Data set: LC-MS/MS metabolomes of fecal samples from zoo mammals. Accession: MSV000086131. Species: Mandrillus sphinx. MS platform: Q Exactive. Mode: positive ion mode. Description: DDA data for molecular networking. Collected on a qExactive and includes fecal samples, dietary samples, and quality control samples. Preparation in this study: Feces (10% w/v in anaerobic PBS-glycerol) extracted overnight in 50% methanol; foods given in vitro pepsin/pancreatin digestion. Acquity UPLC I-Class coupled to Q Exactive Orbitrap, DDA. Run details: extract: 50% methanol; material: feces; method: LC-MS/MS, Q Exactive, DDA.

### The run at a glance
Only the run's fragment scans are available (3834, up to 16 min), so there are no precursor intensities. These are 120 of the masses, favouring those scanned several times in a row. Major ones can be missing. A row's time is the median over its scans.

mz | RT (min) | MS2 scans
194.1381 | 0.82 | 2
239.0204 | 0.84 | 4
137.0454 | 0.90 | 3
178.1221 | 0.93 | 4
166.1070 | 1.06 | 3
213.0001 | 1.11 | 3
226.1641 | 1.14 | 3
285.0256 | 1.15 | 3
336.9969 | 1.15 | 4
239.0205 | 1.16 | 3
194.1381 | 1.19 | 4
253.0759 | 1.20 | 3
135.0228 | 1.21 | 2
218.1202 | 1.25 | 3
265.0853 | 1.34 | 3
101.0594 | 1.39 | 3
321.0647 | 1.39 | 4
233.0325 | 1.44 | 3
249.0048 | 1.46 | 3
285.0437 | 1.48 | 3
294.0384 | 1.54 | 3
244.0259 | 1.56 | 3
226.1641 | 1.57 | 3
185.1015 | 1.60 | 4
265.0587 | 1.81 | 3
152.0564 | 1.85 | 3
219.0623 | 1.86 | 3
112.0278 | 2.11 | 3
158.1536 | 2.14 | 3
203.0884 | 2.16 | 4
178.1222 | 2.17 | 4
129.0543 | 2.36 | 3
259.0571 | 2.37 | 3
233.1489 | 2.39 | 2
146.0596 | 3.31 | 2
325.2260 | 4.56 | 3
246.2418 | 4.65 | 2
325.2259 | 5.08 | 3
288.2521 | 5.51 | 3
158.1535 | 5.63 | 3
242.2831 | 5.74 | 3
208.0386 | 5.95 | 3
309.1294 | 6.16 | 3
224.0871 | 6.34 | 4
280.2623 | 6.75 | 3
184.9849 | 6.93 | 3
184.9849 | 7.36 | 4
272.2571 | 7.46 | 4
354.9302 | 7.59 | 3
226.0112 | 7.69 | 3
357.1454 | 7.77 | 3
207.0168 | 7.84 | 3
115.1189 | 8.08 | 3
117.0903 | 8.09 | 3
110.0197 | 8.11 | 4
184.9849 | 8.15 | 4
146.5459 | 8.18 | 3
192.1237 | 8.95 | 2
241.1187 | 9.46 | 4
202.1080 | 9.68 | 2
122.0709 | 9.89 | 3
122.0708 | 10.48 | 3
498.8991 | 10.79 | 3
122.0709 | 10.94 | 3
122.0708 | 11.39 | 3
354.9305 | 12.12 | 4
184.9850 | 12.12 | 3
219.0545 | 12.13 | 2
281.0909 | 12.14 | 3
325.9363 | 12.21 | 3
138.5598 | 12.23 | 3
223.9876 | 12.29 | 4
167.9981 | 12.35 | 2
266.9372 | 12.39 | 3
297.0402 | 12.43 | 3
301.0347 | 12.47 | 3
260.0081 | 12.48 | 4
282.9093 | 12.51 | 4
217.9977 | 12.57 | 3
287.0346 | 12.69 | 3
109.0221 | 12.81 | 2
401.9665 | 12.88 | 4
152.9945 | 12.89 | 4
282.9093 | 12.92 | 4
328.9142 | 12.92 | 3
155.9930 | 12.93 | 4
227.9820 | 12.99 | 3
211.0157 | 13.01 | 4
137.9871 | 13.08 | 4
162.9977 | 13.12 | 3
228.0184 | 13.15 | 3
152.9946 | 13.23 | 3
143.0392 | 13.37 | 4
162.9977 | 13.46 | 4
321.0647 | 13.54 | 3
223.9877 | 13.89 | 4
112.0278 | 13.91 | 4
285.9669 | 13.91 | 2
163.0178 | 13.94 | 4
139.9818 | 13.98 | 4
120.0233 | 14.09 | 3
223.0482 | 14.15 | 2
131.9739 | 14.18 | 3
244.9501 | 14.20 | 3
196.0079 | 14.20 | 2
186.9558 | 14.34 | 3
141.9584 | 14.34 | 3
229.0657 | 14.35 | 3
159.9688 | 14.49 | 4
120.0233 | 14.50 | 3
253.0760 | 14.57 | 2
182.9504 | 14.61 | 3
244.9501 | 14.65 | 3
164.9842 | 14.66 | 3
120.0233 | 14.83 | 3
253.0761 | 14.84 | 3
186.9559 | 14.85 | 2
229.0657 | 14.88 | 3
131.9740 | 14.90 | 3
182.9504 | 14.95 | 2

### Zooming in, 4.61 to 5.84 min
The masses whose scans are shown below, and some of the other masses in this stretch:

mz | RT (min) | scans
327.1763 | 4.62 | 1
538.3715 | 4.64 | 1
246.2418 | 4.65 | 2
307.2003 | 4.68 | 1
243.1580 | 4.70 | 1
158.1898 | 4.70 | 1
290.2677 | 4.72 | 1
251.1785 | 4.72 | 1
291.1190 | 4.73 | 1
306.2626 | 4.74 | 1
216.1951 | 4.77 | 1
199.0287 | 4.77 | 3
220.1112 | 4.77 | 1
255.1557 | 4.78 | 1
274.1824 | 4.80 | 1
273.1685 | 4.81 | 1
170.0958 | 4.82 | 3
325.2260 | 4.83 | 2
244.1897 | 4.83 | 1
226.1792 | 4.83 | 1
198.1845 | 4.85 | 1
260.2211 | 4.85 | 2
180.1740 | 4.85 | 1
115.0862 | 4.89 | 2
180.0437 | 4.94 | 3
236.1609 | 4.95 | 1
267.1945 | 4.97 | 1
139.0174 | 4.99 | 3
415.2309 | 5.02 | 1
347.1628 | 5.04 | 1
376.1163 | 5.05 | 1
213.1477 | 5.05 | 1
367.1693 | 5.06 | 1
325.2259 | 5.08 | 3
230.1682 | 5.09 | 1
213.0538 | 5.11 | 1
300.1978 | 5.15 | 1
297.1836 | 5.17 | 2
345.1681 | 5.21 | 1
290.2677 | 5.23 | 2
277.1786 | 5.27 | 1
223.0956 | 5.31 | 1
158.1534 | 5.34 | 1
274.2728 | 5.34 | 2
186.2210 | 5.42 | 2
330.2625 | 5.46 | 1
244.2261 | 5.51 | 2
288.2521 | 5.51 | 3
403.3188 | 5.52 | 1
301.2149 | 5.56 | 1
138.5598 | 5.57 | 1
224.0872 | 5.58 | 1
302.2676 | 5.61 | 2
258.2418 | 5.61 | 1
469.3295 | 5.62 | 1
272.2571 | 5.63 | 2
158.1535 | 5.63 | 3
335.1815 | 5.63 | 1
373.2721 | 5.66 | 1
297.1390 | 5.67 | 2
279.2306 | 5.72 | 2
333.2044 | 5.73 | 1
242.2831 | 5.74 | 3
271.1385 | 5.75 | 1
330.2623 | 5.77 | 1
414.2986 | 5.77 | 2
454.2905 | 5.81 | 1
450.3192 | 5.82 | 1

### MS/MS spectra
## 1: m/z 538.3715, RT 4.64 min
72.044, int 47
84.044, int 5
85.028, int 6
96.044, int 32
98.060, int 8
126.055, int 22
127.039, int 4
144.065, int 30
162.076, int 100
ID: Ion formula probably C30H52NO7+.
Assigned peaks:
  162.076 = C6H12NO4+
  144.065 = C6H10NO3+
  126.055 = C6H8NO2+
  98.060 = C5H8NO+
  96.044 = C5H6NO+
  85.028 = C4H5O2+
  84.044 = C4H6NO+
  72.044 = C3H6NO+

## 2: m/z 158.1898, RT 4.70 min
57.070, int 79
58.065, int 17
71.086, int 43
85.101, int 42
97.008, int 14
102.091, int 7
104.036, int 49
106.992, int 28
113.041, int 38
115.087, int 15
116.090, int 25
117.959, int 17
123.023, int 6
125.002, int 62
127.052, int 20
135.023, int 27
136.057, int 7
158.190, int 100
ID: Composition C10H24N+; not identified further.

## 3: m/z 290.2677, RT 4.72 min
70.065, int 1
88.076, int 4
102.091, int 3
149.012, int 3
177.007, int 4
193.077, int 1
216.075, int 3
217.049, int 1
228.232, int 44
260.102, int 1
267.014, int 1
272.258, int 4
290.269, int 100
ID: Likely 2-[decyl-[2-(2-hydroxyethoxy)ethyl]amino]ethanol, CCCCCCCCCCN(CCO)CCOCCO or a close isomer (C16H35NO3, [M+H]+).
Assigned peaks:
  290.269 = C16H36NO3+ precursor
  272.258 = C16H34NO2+ (H2O lost)
  228.232 = C14H30NO+ (C2H6O2 lost)
  102.091 = C5H12NO+ (C11H24O2 lost)
  88.076 = C4H10NO+

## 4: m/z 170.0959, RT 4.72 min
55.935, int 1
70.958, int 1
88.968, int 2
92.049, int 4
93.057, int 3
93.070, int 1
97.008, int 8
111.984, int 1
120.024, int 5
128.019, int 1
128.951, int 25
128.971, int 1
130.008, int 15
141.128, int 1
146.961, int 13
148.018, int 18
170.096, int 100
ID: Ion formula probably C12H12N+.

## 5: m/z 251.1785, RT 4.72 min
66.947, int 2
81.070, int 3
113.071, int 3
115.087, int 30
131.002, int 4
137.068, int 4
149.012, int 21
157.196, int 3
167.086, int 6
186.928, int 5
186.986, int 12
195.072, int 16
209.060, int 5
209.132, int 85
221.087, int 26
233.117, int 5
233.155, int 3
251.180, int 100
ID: Ion formula probably C19H23+.

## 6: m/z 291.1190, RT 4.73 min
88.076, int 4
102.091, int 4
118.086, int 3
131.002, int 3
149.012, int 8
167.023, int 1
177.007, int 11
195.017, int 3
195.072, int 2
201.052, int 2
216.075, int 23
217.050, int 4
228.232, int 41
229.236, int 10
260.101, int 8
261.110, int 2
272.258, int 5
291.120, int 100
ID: Ion formula probably C14H20NaO5+.

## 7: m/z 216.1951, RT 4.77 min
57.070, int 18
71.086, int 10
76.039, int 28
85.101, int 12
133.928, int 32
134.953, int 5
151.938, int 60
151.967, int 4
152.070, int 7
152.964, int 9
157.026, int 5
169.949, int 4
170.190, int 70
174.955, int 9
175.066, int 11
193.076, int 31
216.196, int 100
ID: C12H26NO2+; most likely C12H25NO2 as [M+H]+. No structure assigned.

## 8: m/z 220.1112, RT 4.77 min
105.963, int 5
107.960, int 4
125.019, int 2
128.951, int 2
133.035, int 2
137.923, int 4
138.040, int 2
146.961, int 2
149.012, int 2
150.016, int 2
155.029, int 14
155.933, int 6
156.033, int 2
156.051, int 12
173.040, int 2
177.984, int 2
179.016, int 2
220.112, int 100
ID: Composition C16H14N+; not identified further. This scan alone may not settle the call.

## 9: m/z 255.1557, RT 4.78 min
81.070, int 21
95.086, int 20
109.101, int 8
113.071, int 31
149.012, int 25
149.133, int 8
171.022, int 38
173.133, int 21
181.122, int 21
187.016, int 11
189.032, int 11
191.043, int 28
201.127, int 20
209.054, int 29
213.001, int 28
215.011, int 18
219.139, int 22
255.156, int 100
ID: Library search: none. No confident formula.

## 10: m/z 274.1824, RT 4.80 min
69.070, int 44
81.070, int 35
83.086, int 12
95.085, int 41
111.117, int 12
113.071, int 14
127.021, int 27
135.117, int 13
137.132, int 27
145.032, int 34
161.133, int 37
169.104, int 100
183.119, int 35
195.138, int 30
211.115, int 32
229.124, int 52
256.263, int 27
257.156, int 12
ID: Composition C14H28NO2S+; not identified further.
Assigned peaks:
  257.156 = C14H25O2S+ (NH3 lost)
  211.115 = C12H19OS+
  195.138 = C12H19O2+
  183.119 = C11H19S+ (C3H9NO2 lost)
  169.104 = C10H17S+ (C4H11NO2 lost)
  161.133 = C12H17+
  145.032 = C6H9O2S+ (C8H19N lost)
  137.132 = C10H17+ (C4H11NO2S lost)
  135.117 = C10H15+
  127.021 = C6H7OS+
  111.117 = C8H15+ (C6H13NO2S lost)
  95.085 = C7H11+ (C7H17NO2S lost)
  83.086 = C6H11+ (C8H17NO2S lost)
  81.070 = C6H9+ (C8H19NO2S lost)
  69.070 = C5H9+

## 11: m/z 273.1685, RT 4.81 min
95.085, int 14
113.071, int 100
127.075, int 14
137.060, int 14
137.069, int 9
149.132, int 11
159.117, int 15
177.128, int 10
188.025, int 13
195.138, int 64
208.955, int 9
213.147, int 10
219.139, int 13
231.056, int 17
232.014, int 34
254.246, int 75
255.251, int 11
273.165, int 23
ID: Composition C14H25O5+; not identified further. This scan alone may not settle the call.

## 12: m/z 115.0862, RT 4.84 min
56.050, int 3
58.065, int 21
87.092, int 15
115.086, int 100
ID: Tentatively 1,3-Dimethyl-2-imidazolidinone, CN1CCN(C)C1=O (C5H10N2O, [M+H]+).
Ranked candidates for C5H10N2O [M+H]+:
  68% 1,3-Dimethyl-2-imidazolidinone, CN1CCN(C)C1=O
  7% 1-methylpiperazin-2-one, CN1CCNCC1=O
  25% something else
Assigned peaks:
  115.086 = C5H11N2O+ precursor
  87.092 = C4H11N2+ (CO lost)
  58.065 = C3H8N+ (C2H3NO lost)
  56.050 = C3H6N+ (C2H5NO lost)

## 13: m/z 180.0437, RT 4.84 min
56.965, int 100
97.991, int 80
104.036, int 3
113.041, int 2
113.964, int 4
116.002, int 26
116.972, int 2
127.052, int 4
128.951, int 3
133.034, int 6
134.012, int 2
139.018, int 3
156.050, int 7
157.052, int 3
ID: Likely calcium adduct ion: CaC6H10N3O+.

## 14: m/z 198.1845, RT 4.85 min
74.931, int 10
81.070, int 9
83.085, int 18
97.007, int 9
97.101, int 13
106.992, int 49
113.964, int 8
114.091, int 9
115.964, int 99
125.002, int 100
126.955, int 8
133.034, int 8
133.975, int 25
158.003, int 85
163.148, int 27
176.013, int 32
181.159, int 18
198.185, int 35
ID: Ion formula probably C12H24NO+. Much of the strong signal is not assigned to this ion.

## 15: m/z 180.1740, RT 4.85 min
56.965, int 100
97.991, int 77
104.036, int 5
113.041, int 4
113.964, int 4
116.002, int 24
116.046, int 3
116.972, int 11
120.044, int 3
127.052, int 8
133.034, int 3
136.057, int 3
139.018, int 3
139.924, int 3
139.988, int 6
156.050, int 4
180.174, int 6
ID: Ion formula probably C12H22N+. Another ion of the same compound would help confirm this. Much of the strong signal is not assigned to this ion.

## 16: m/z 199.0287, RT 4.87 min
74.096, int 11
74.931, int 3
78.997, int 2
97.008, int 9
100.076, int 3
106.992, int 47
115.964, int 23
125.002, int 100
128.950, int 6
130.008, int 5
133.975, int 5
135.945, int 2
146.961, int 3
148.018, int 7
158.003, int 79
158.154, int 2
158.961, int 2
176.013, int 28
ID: Likely inorganic or metal-containing ion. This scan alone may not settle the call.

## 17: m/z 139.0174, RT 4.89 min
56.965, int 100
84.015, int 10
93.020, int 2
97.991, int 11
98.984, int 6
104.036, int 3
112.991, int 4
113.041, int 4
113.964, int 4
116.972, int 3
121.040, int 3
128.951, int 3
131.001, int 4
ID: Likely calcium adduct ion: CaC4H7N2O+.

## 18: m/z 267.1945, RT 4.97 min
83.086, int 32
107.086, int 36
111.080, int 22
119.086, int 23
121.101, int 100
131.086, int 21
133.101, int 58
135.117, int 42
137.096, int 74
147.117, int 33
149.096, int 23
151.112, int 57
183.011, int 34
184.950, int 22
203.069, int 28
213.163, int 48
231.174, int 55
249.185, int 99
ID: Composition C16H27O3+; not identified further.
Assigned peaks:
  249.185 = C16H25O2+ (H2O lost)
  231.174 = C16H23O+ (2 H2O lost)
  213.163 = C16H21+ (3 H2O lost)
  151.112 = C10H15O+ (C6H12O2 lost)
  149.096 = C10H13O+ (C6H14O2 lost)
  147.117 = C11H15+ (C5H12O3 lost)
  137.096 = C9H13O+ (C7H14O2 lost)
  135.117 = C10H15+ (C6H12O3 lost)
  133.101 = C10H13+ (C6H14O3 lost)
  131.086 = C10H11+
  121.101 = C9H13+ (C7H14O3 lost)
  119.086 = C9H11+ (C7H16O3 lost)
  111.080 = C7H11O+ (C9H16O2 lost)
  107.086 = C8H11+ (C8H16O3 lost)
  83.086 = C6H11+ (C10H16O3 lost)

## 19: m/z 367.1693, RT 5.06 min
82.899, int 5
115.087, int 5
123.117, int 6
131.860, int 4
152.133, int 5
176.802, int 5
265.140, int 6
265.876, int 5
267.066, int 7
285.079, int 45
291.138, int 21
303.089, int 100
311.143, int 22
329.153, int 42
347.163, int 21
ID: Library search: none. No confident formula. Low-mass fragments fit 123.117 C9H15+, 115.087 C5H11N2O+.

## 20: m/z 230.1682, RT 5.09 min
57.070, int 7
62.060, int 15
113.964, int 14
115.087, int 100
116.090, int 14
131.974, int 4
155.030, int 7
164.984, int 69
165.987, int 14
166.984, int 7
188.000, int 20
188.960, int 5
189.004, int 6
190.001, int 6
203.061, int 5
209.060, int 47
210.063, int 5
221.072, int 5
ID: Composition C10H21N4O2+; not identified further. The selected precursor is its M+1 isotope peak.

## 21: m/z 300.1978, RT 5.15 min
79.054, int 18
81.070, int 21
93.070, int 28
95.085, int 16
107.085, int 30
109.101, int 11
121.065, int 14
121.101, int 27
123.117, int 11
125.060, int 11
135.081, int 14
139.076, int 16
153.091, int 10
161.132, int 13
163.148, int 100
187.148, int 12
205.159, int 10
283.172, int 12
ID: Composition C16H30NO2S+; not identified further.
Assigned peaks:
  283.172 = C16H27O2S+ (NH3 lost)
  205.159 = C14H21O+
  187.148 = C14H19+
  163.148 = C12H19+ (C4H11NO2S lost)
  161.132 = C12H17+
  153.091 = C9H13O2+ (C7H17NS lost)
  139.076 = C8H11O2+ (C8H19NS lost)
  135.081 = C9H11O+
  125.060 = C7H9O2+ (C9H21NS lost)
  123.117 = C9H15+ (C7H15NO2S lost)
  121.101 = C9H13+ (C7H17NO2S lost)
  121.065 = C8H9O+
  109.101 = C8H13+ (C8H17NO2S lost)
  107.085 = C8H11+ (C8H19NO2S lost)
  95.085 = C7H11+
  93.070 = C7H9+
  81.070 = C6H9+
  79.054 = C6H7+

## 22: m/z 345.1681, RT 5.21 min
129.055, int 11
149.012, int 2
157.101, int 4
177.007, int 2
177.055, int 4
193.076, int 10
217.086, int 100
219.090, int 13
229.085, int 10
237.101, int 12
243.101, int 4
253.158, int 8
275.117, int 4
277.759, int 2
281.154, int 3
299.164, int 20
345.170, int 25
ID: C20H25O5+; most likely C20H24O5 as [M+H]+. No structure assigned.
Ranked candidates for C20H24O5 [M+H]+:
  19% CC(C(=O)O)c1ccc2c(c1)C(=O)CC1C(C)(C(=O)O)CCCC21C (in silico)
  5% CC1(C(=O)O)CCCC2(C)C3=C(CCC12)C(=O)C1=C(CC3)C(=O)OC1
  76% something else
Assigned peaks:
  345.170 = C20H25O5+ precursor
  299.164 = C19H23O3+ (CH2O2 lost)
  253.158 = C18H21O+ (C2H4O4 lost)
  243.101 = C15H15O3+ (C5H10O2 lost)
  229.085 = C14H13O3+ (C6H12O2 lost)
  217.086 = C13H13O3+ (C7H12O2 lost)
  129.055 = C6H9O3+

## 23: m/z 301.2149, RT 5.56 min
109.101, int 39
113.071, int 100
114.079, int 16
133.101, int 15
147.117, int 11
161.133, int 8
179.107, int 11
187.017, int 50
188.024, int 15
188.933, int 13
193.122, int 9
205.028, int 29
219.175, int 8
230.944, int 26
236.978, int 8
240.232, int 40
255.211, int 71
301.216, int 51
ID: Composition C20H29O2+; not identified further. Much of the strong signal is not assigned to this ion.

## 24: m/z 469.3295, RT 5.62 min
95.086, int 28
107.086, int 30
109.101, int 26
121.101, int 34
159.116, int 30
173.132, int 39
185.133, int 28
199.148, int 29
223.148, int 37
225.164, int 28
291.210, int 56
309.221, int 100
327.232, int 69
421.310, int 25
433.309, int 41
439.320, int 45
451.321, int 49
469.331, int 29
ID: Composition C30H45O4+; not identified further.
Assigned peaks:
  469.331 = C30H45O4+ precursor
  451.321 = C30H43O3+ (H2O lost)
  439.320 = C29H43O3+ (CH2O lost)
  433.309 = C30H41O2+ (2 H2O lost)
  421.310 = C29H41O2+ (CH4O2 lost)
  327.232 = C22H31O2+ (C8H14O2 lost)
  309.221 = C22H29O+ (C8H16O3 lost)
  291.210 = C22H27+ (C8H18O4 lost)
  225.164 = C17H21+
  223.148 = C17H19+
  199.148 = C15H19+
  185.133 = C14H17+
  173.132 = C13H17+
  159.116 = C12H15+
  121.101 = C9H13+
  109.101 = C8H13+
  107.086 = C8H11+
  95.086 = C7H11+

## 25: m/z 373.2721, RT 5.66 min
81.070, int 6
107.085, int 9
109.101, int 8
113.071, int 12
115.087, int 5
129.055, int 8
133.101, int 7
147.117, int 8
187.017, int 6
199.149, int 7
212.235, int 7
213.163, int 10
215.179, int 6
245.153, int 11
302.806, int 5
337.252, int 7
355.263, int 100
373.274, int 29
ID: Composition C24H37O3+; not identified further.
Assigned peaks:
  373.274 = C24H37O3+ precursor
  355.263 = C24H35O2+ (H2O lost)
  337.252 = C24H33O+ (2 H2O lost)
  245.153 = C16H21O2+ (C8H16O lost)
  215.179 = C16H23+ (C8H14O3 lost)
  213.163 = C16H21+ (C8H16O3 lost)
  147.117 = C11H15+
  133.101 = C10H13+
  129.055 = C6H9O3+
  109.101 = C8H13+
  107.085 = C8H11+
  81.070 = C6H9+

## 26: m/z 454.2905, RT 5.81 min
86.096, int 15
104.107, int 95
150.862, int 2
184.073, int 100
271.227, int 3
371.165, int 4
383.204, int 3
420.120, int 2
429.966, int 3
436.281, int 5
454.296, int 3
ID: Lipid: LPC 13:0 (C21H44NO7P, [M+H]+). The spectrum gives chain length, not branching or attachment site.
Assigned peaks:
  454.296 = C21H45NO7P+ precursor
  436.281 = C21H43NO6P+ (H2O lost)
  184.073 = C5H15NO4P+
  104.107 = C5H14NO+
  86.096 = C5H12N+

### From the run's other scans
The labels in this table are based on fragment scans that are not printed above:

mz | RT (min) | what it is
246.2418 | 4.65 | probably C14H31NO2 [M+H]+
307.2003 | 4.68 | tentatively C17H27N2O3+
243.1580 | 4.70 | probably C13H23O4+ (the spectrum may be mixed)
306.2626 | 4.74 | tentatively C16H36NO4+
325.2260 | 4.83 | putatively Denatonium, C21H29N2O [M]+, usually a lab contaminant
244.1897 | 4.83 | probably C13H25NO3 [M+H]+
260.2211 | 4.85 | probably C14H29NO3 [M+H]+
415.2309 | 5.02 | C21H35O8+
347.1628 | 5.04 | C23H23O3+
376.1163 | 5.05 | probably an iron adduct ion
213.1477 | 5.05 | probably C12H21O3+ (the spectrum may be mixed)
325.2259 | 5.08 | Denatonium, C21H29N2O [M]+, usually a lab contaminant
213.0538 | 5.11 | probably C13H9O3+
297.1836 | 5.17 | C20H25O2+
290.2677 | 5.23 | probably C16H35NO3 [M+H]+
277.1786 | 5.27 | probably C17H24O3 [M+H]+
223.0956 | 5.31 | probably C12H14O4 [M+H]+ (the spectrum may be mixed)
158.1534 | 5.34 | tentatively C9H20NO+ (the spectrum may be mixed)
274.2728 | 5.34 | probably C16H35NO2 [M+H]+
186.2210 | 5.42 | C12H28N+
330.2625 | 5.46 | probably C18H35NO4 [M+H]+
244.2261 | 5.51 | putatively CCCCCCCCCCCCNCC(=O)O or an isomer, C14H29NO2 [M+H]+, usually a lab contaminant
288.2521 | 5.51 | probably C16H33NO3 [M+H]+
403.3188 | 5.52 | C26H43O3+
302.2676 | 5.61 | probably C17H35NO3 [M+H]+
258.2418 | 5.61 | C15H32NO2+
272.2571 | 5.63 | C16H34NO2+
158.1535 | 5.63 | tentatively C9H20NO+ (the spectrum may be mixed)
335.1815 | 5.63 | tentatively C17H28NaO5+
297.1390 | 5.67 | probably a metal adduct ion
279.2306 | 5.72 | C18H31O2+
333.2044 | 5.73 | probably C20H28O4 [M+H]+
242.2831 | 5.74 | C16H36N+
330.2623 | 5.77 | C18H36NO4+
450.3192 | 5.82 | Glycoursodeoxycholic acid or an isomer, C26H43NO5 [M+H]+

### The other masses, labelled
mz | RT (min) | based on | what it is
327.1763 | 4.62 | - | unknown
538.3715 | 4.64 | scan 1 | tentatively C30H52NO7+
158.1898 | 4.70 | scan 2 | probably C10H24N+
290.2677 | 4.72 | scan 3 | likely 2-[decyl-[2-(2-hydroxyethoxy)ethyl]amino]ethanol or an isomer, C16H35NO3 [M+H]+, usually a lab contaminant
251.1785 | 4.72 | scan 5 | tentatively C19H23+
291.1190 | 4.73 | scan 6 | tentatively C14H20NaO5+
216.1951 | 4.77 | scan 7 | probably C12H25NO2 [M+H]+
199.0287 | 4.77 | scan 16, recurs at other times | probably an inorganic or metal-containing ion (perhaps background, or a peak's tail)
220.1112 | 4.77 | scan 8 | probably C16H14N+
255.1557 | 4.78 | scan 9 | unknown
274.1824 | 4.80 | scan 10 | C14H28NO2S+
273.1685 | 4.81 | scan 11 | probably C14H25O5+
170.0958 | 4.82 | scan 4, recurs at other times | tentatively C12H12N+ (perhaps background, or a peak's tail)
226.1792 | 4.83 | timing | probably [M+H-H2O]+ of the molecule that gives 244.1897 (C13H25NO3)
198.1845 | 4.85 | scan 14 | tentatively C12H24NO+ (the spectrum may be mixed)
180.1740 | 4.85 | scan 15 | tentatively C12H22N+ (the spectrum may be mixed)
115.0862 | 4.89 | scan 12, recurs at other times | tentatively 1,3-Dimethyl-2-imidazolidinone, C5H10N2O [M+H]+ (perhaps background, or a peak's tail)
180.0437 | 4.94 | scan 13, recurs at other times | probably a calcium adduct ion (perhaps background, or a peak's tail)
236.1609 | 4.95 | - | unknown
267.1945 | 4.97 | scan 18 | C16H27O3+
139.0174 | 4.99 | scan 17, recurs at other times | probably a calcium adduct ion (perhaps background, or a peak's tail)
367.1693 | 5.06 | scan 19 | unknown
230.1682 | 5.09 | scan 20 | perhaps an isotope peak of C10H21N4O2+
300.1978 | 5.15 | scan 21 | C16H30NO2S+
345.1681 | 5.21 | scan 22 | probably C20H24O5 [M+H]+
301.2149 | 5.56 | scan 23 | probably C20H29O2+ (the spectrum may be mixed)
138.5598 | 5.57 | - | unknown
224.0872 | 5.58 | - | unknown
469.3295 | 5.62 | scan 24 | C30H45O4+
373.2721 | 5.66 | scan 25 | C24H37O3+
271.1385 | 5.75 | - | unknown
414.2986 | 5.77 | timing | probably [M+H-2H2O]+ of the molecule that gives 450.3192 (Glycoursodeoxycholic acid or an isomer)
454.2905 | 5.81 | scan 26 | LPC 13:0, C21H44NO7P [M+H]+

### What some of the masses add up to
- At 4.83 min, 2 masses probably come from one molecule, C13H25NO3: 244.1897 [M+H]+ and 226.1792 [M+H-H2O]+.
- At 5.82 min, 2 masses probably come from one molecule, Glycoursodeoxycholic acid or an isomer (C26H43NO5): 450.3192 [M+H]+ and 414.2986 [M+H-2H2O]+.